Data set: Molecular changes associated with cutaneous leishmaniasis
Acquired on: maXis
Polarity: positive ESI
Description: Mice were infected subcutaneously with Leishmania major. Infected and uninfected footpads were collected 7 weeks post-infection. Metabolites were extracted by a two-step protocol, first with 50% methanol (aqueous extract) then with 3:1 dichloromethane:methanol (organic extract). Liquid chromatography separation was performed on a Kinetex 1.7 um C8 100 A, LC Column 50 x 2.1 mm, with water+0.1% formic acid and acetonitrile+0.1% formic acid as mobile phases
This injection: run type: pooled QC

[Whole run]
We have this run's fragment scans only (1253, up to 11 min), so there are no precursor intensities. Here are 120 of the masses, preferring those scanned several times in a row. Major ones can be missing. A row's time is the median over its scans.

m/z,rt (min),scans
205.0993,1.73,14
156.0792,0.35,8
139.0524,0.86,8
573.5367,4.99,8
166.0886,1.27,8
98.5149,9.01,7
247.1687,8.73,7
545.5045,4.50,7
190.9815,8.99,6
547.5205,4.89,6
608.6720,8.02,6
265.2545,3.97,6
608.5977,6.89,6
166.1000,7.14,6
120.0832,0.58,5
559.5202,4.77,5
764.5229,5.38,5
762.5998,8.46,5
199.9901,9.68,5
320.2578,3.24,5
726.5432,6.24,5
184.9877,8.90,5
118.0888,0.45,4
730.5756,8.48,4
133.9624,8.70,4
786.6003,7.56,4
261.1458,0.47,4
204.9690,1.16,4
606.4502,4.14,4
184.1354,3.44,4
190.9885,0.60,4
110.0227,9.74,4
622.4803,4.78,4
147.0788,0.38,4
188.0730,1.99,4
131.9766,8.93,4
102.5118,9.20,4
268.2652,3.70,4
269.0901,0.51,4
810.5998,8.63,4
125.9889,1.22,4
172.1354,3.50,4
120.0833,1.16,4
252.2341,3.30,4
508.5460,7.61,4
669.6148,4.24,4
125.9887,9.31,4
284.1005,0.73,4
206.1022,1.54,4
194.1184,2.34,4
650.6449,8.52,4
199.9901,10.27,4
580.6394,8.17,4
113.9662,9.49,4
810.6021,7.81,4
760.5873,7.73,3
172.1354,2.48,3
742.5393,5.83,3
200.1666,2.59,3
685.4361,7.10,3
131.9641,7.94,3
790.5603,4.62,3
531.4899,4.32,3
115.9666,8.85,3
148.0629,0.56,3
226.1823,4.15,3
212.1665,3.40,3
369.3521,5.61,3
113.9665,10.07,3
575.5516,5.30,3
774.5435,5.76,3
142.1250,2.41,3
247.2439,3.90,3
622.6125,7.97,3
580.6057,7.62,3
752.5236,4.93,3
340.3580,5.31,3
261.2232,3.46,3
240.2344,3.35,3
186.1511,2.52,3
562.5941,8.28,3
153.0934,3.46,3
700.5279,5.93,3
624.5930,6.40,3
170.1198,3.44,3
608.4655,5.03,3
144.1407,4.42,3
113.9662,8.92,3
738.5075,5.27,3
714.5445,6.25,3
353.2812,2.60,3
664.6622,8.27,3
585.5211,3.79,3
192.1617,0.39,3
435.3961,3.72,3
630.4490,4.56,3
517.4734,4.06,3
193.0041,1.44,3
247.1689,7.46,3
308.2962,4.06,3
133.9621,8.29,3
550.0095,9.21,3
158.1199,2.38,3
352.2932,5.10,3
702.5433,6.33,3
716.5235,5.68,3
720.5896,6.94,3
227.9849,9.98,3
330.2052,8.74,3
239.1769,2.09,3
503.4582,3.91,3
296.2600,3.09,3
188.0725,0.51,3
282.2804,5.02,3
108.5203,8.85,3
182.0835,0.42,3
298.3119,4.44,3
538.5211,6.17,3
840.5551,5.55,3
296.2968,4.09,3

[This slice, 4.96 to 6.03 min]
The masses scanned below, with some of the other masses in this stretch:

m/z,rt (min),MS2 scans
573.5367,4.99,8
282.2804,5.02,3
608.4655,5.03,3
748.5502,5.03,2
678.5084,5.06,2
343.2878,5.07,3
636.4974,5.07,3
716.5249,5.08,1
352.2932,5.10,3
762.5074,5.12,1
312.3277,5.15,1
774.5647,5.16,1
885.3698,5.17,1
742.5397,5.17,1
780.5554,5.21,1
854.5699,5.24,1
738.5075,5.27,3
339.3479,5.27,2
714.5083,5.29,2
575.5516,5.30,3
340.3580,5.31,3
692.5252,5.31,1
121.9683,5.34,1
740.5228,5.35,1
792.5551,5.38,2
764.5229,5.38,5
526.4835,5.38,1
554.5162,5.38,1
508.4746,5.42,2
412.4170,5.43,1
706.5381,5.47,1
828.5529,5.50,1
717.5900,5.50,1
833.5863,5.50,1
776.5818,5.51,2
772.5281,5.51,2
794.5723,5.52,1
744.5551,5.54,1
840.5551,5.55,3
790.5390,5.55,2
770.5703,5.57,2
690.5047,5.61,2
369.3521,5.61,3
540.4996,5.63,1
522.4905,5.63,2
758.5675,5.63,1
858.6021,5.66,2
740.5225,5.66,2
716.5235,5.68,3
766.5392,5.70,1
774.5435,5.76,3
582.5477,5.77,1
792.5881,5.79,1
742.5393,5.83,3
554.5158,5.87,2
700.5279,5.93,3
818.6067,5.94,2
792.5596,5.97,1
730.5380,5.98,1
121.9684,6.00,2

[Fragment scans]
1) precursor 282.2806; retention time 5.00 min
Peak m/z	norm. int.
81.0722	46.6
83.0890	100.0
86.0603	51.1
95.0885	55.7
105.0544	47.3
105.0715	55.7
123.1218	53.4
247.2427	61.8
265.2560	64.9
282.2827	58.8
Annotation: Mass differences fit NH3 to 265.2560, H2O + NH3 to 247.2427. Low-mass fragments fit 86.0603 C4H8NO+.

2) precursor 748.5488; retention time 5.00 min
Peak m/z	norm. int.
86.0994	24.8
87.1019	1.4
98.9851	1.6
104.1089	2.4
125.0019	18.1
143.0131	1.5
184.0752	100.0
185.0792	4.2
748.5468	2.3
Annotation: Probably PC 32:1;O, C40H78NO9P, as [M+H]+.
Peak assignments: m/z 184.0752 C12H10NO+ | m/z 748.5468 C40H79NO9P+ (precursor)

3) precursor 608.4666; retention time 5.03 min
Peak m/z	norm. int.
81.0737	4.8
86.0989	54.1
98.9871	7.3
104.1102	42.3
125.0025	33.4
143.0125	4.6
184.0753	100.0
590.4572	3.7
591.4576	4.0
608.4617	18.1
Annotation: Lipid LPC 24:0 (C32H66NO7P, [M+H]+), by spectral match. The spectrum gives chain length, not branching or attachment site.
Peak assignments: m/z 184.0753 C12H10NO+ | m/z 608.4617 C32H67NO7P+ (precursor)

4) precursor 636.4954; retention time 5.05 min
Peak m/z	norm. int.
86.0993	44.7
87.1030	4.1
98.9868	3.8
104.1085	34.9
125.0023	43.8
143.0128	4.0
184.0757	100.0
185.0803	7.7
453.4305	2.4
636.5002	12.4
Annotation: A weak lead: LPC 26:0, C34H70NO7P, [M+H]+.
Peak assignments: m/z 104.1085 C5H14NO+ | m/z 184.0757 C12H10NO+ | m/z 636.5002 C34H71NO7P+ (precursor)

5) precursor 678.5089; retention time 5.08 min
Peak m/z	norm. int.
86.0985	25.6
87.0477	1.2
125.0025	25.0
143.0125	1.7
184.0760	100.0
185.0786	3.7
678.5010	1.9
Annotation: Ion C36H73NO8P+, likely [M+H]+ of C36H72NO8P; structure open. Likely class: Glycerophospholipids.
Peak assignments: m/z 184.0760 C12H10NO+ | m/z 678.5010 C36H73NO8P+ (precursor)

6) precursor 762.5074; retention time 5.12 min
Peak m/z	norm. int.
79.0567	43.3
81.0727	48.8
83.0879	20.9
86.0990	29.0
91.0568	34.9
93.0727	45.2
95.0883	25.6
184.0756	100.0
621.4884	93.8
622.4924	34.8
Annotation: The ion is C43H73NO8P+. Some main peaks are unassigned, so the spectrum may be mixed.

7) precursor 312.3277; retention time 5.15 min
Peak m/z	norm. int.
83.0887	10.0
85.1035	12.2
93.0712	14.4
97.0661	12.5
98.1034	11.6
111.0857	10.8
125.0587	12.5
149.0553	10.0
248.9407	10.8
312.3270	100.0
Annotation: Best ion formula, uncertain: C20H42NO+. The call may need more than this one scan.

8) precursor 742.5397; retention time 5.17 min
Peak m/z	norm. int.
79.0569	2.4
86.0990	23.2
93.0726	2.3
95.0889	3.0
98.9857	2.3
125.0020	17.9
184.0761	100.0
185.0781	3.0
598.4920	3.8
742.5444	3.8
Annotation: Ranked ion formulas (unconfirmed): C39H78NNaO8P+ 0.12.

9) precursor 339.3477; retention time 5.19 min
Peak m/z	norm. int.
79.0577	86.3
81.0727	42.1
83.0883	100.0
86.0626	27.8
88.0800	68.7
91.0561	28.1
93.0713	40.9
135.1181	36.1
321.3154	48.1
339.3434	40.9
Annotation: Low-mass fragments fit 135.1181 C10H15+.

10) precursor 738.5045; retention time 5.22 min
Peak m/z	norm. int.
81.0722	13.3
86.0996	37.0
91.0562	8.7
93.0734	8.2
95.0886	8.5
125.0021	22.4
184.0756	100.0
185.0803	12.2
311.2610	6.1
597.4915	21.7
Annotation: The ion is C41H73NO8P+. Likely class: Glycerophospholipids. This scan alone may not settle the call.
Peak assignments: m/z 184.0756 C12H10NO+ | m/z 597.4915 C39H65O4+

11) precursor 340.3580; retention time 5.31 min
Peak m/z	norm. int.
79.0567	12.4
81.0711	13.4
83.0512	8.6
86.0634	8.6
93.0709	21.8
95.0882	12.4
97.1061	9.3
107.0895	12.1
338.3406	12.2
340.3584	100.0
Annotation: Best ion formula, uncertain: C22H46NO+.

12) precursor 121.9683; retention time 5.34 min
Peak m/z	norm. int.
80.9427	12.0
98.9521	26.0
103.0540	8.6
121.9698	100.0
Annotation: Reads as inorganic or metal-containing ion. This scan alone may not settle the call.

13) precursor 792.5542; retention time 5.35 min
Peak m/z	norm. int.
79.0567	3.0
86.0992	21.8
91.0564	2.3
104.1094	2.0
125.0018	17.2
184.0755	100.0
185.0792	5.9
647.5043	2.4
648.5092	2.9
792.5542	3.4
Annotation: Best ion formula, uncertain: C45H79NO8P+. Likely class: Glycerophospholipids. This scan alone may not settle the call.
Peak assignments: m/z 184.0755 C12H10NO+ | m/z 792.5542 C45H79NO8P+ (precursor)

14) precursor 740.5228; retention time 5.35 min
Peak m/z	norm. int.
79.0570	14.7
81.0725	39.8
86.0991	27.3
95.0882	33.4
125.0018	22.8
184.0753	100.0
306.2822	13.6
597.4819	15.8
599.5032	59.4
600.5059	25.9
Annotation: The ion is C41H75NO8P+. Likely class: Glycerophospholipids.
Peak assignments: m/z 184.0753 C12H10NO+ | m/z 599.5032 C39H67O4+

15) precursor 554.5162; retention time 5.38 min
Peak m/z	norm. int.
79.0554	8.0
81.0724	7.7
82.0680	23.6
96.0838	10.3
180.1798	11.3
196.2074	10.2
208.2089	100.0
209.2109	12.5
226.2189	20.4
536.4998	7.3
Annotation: The ion is C34H68NO4+. Some main peaks are unassigned, so the spectrum may be mixed.

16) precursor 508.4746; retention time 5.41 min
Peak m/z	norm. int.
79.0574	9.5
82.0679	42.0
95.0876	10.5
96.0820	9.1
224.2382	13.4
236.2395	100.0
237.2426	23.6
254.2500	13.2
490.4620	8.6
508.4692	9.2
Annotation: The ion is C32H62NO3+. Likely class: Sphingolipids.
Peak assignments: m/z 96.0820 C6H10N+ | m/z 224.2382 C15H30N+ | m/z 236.2395 C16H30N+ | m/z 254.2500 C16H32NO+ | m/z 490.4620 C32H60NO2+ | m/z 508.4692 C32H62NO3+ (precursor)

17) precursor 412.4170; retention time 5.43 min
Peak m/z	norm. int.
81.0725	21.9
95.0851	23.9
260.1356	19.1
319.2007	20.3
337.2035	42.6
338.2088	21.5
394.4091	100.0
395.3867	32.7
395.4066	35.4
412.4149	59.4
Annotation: Best ion formula, uncertain: C26H54NO2+. Some main peaks are unassigned, so the spectrum may be mixed.

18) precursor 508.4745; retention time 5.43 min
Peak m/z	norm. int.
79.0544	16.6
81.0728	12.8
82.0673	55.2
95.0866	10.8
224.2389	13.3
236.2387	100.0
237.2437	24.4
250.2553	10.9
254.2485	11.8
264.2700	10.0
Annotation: A weak lead: Cer 32:2;O2, C32H61NO3, [M+H]+.
Peak assignments: m/z 79.0544 C6H7+ | m/z 95.0866 C7H11+ | m/z 224.2389 C15H30N+ | m/z 236.2387 C16H30N+ | m/z 250.2553 C17H32N+ | m/z 254.2485 C16H32NO+ | m/z 264.2700 C18H34N+

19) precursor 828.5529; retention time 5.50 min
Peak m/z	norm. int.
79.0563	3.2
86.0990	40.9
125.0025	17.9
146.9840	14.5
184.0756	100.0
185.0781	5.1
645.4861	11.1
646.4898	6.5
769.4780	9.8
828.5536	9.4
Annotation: Best ion formula, uncertain: C46H80NNaO8P+. Likely class: Glycerophospholipids.
Peak assignments: m/z 146.9840 C4H4O4P+ | m/z 184.0756 C12H10NO+ | m/z 769.4780 C43H71NaO8P+ | m/z 828.5536 C46H80NNaO8P+ (precursor)

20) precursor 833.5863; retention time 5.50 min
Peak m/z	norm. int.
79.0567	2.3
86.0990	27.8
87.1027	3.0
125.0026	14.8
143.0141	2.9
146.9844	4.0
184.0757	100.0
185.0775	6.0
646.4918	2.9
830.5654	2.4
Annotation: Probably PC 40:7, C48H82NO8P, as [M+H]+. The selected precursor is its M+1 isotope peak.

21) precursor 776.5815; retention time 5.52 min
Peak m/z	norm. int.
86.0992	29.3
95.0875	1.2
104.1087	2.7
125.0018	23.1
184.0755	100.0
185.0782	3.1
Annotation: Ion C42H83NO9P+, likely [M+H]+ of C42H82NO9P; structure open. Likely class: Glycerophospholipids.
Peak assignments: m/z 184.0755 C12H10NO+

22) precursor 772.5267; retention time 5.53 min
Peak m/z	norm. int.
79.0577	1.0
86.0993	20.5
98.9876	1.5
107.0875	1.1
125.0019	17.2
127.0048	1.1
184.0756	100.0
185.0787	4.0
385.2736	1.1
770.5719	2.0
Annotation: Best ion formula, uncertain: C45H75NO7P+. Another ion of the same compound would help confirm this.
Peak assignments: m/z 184.0756 C12H10NO+

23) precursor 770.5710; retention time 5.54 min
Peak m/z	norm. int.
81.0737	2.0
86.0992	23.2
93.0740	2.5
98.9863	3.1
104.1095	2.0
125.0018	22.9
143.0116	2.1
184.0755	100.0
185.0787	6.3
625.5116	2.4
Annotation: The ion is C43H81NO8P+.
Peak assignments: m/z 184.0755 C12H10NO+

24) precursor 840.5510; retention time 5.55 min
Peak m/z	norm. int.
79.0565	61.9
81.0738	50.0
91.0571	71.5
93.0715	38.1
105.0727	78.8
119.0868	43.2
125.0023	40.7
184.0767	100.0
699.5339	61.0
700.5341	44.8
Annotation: Best ion formula, uncertain: C49H79NO8P+.

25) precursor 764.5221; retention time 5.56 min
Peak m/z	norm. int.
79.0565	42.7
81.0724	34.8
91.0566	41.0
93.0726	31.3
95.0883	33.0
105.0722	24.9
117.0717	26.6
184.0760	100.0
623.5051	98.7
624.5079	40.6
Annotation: The ion is C41H76NNaO8P+. Another ion of the same compound would help confirm this. Some main peaks are unassigned, so the spectrum may be mixed.

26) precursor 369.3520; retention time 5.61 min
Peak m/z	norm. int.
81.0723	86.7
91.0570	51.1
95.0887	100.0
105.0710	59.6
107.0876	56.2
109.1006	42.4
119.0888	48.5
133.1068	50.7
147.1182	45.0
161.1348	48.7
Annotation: The ion is C27H45+. Some main peaks are unassigned, so the spectrum may be mixed.

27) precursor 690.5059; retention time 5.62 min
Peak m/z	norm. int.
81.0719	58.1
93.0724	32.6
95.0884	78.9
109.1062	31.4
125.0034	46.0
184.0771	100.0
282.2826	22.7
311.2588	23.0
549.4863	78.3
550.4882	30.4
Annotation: The ion is C37H73NO8P+. Likely class: Glycerophospholipids.
Peak assignments: m/z 184.0771 C12H10NO+ | m/z 311.2588 C19H35O3+ | m/z 549.4863 C35H65O4+

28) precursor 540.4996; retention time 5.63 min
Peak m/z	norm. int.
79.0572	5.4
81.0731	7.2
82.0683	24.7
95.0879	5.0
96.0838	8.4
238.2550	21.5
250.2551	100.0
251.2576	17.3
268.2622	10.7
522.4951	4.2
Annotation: The ion is C33H66NO4+. This scan alone may not settle the call.
Peak assignments: m/z 238.2550 C16H32N+ | m/z 250.2551 C17H32N+ | m/z 268.2622 C17H34NO+

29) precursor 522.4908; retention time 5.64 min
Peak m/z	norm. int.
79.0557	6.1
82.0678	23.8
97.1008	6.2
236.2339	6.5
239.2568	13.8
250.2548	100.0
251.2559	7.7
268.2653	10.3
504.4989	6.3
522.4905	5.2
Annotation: Ranked ion formulas (unconfirmed): C33H64NO3+ 0.37. Low-mass fragments fit 97.1008 C7H13+, 79.0557 C6H7+.

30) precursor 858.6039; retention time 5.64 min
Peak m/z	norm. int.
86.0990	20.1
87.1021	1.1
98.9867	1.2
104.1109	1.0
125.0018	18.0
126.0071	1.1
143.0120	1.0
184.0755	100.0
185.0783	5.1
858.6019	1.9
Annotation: PC 42:8, C50H84NO8P, [M+H]+; phosphatidylcholine by its class-specific fragments.
Peak assignments: m/z 184.0755 C12H10NO+ | m/z 858.6019 C50H85NO8P+ (precursor)

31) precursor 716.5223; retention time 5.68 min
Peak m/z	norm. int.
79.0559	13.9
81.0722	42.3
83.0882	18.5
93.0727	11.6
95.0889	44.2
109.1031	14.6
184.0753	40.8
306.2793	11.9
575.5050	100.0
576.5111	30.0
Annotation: The ion is C39H75NO8P+. This scan alone may not settle the call.

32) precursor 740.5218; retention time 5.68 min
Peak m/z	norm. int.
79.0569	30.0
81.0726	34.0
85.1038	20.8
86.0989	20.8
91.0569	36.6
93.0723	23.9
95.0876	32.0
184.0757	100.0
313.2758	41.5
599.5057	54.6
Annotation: The ion is C41H75NO8P+.

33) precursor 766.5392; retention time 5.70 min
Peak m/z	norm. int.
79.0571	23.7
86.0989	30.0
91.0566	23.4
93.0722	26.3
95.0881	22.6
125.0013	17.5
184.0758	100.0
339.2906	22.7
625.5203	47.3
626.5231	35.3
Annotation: The ion is C43H77NO8P+. Likely class: Glycerophospholipids. This scan alone may not settle the call.
Peak assignments: m/z 125.0013 C2H6O4P+ | m/z 184.0758 C12H10NO+ | m/z 339.2906 C21H39O3+ | m/z 625.5203 C41H69O4+

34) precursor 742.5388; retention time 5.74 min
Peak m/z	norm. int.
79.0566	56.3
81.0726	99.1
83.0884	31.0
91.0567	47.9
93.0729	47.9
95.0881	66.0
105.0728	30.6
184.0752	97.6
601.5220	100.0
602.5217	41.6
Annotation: The ion is C41H77NO8P+. This scan alone may not settle the call. Some main peaks are unassigned, so the spectrum may be mixed.

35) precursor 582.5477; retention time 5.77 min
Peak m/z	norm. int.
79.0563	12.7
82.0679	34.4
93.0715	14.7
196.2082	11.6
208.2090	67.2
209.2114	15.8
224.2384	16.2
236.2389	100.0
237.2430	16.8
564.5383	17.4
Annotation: Probably Cer 36:1;O3, C36H71NO4, as [M+H]+. Some main peaks are unassigned, so the spectrum may be mixed.

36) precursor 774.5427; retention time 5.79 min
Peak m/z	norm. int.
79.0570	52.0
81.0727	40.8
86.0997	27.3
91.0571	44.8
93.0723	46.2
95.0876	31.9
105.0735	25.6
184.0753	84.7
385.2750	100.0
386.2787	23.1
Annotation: The ion is C45H77NO7P+. Some main peaks are unassigned, so the spectrum may be mixed.

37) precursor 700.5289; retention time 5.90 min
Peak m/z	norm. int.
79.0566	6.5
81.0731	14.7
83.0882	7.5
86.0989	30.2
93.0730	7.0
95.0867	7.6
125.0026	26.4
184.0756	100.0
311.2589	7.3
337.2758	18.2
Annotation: The ion is C39H75NO7P+. Likely class: Glycerophospholipids.
Peak assignments: m/z 95.0867 C7H11+ | m/z 184.0756 C12H10NO+ | m/z 311.2589 C19H35O3+ | m/z 337.2758 C21H37O3+

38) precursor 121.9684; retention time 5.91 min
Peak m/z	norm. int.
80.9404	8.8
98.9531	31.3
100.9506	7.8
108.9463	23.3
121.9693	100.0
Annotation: Reads as inorganic or metal-containing ion.

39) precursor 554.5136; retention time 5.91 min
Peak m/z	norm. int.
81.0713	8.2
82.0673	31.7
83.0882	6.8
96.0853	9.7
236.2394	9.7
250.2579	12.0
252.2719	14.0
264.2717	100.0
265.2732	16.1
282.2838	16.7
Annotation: Best ion formula, uncertain: C34H68NO4+. This scan alone may not settle the call. Some main peaks are unassigned, so the spectrum may be mixed.

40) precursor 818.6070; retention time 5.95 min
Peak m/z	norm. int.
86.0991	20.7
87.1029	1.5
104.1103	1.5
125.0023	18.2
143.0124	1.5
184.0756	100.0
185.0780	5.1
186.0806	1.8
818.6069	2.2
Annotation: [M+H]+ of PC O-40:7, C48H84NO7P (rule-based lipid annotation). Only the total of carbons and double bonds is known.
Peak assignments: m/z 184.0756 C12H10NO+ | m/z 818.6069 C48H85NO7P+ (precursor)

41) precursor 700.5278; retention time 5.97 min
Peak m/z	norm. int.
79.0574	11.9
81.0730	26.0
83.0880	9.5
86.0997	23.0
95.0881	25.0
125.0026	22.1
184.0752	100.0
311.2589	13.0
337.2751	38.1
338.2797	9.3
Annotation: Best ion formula, uncertain: C39H75NO7P+.
Peak assignments: m/z 184.0752 C12H10NO+ | m/z 311.2589 C19H35O3+ | m/z 337.2751 C21H37O3+

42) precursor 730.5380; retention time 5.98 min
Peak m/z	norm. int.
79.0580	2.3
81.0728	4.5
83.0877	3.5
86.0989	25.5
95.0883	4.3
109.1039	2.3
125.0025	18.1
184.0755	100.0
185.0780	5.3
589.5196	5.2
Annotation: The ion is C40H77NO8P+.
Peak assignments: m/z 184.0755 C12H10NO+ | m/z 589.5196 C38H69O4+

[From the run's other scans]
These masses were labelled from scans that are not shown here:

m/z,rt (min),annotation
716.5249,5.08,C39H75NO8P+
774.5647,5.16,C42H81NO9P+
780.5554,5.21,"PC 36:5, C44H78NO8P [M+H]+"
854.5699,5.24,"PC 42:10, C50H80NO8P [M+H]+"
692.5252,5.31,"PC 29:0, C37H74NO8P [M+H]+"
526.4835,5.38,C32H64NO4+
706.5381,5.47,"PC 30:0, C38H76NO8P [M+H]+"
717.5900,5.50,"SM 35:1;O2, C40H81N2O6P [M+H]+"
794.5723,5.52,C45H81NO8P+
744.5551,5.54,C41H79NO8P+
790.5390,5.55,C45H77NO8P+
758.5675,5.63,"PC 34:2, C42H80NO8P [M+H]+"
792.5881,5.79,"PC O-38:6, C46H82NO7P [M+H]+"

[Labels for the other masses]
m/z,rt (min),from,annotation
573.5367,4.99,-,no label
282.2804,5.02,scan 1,no label
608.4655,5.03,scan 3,"putatively LPC 24:0, C32H66NO7P [M+H]+"
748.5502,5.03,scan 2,"likely PC 32:1;O, C40H78NO9P [M+H]+"
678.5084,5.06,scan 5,probably C36H72NO8P [M+H]+
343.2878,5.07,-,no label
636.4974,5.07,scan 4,"tentatively LPC 26:0, C34H70NO7P [M+H]+"
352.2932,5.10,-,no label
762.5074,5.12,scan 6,probably C43H73NO8P+ (the spectrum may be mixed)
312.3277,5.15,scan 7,tentatively C20H42NO+
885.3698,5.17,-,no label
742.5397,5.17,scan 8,no label
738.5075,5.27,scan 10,probably C41H73NO8P+
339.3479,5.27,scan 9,no label
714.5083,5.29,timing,probably [M+Na]+ of the molecule that gives 692.5252 (PC 29:0)
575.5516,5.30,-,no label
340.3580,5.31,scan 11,tentatively C22H46NO+
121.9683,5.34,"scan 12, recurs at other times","probably an inorganic or metal-containing ion (perhaps background, or a peak's tail)"
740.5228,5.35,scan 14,C41H75NO8P+
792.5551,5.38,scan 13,tentatively C45H79NO8P+
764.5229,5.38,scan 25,probably C41H76NNaO8P+ (the spectrum may be mixed)
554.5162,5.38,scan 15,probably C34H68NO4+ (the spectrum may be mixed)
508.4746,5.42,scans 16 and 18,"tentatively Cer 32:2;O2, C32H61NO3 [M+H]+"
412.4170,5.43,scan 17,tentatively C26H54NO2+ (the spectrum may be mixed)
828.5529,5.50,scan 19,tentatively C46H80NNaO8P+
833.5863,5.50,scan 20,perhaps an isotope peak of C48H83NO8P+
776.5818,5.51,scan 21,probably C42H82NO9P [M+H]+
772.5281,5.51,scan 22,tentatively C45H75NO7P+
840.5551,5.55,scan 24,tentatively C49H79NO8P+
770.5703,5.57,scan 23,C43H81NO8P+
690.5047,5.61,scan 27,C37H73NO8P+
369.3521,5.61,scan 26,probably C27H45+ (the spectrum may be mixed)
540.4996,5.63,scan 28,probably C33H66NO4+
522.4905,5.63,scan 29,no label
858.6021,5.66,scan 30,"PC 42:8, C50H84NO8P [M+H]+"
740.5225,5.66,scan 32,probably C41H75NO8P+
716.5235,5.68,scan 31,probably C39H75NO8P+
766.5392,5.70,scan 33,probably C43H77NO8P+
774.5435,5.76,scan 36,probably C45H77NO7P+ (the spectrum may be mixed)
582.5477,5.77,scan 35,"likely Cer 36:1;O3, C36H71NO4 [M+H]+ (the spectrum may be mixed)"
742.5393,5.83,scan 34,probably C41H77NO8P+ (the spectrum may be mixed)
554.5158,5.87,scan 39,tentatively C34H68NO4+ (the spectrum may be mixed)
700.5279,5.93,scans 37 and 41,C39H75NO7P+
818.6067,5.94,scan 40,"PC O-40:7, C48H84NO7P [M+H]+"
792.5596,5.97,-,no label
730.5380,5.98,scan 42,C40H77NO8P+
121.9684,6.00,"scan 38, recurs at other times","probably an inorganic or metal-containing ion (perhaps background, or a peak's tail)"

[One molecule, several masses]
- At 5.31 min, 2 masses probably come from one molecule, PC 29:0 (C37H74NO8P): 692.5252 [M+H]+ and 714.5083 [M+Na]+.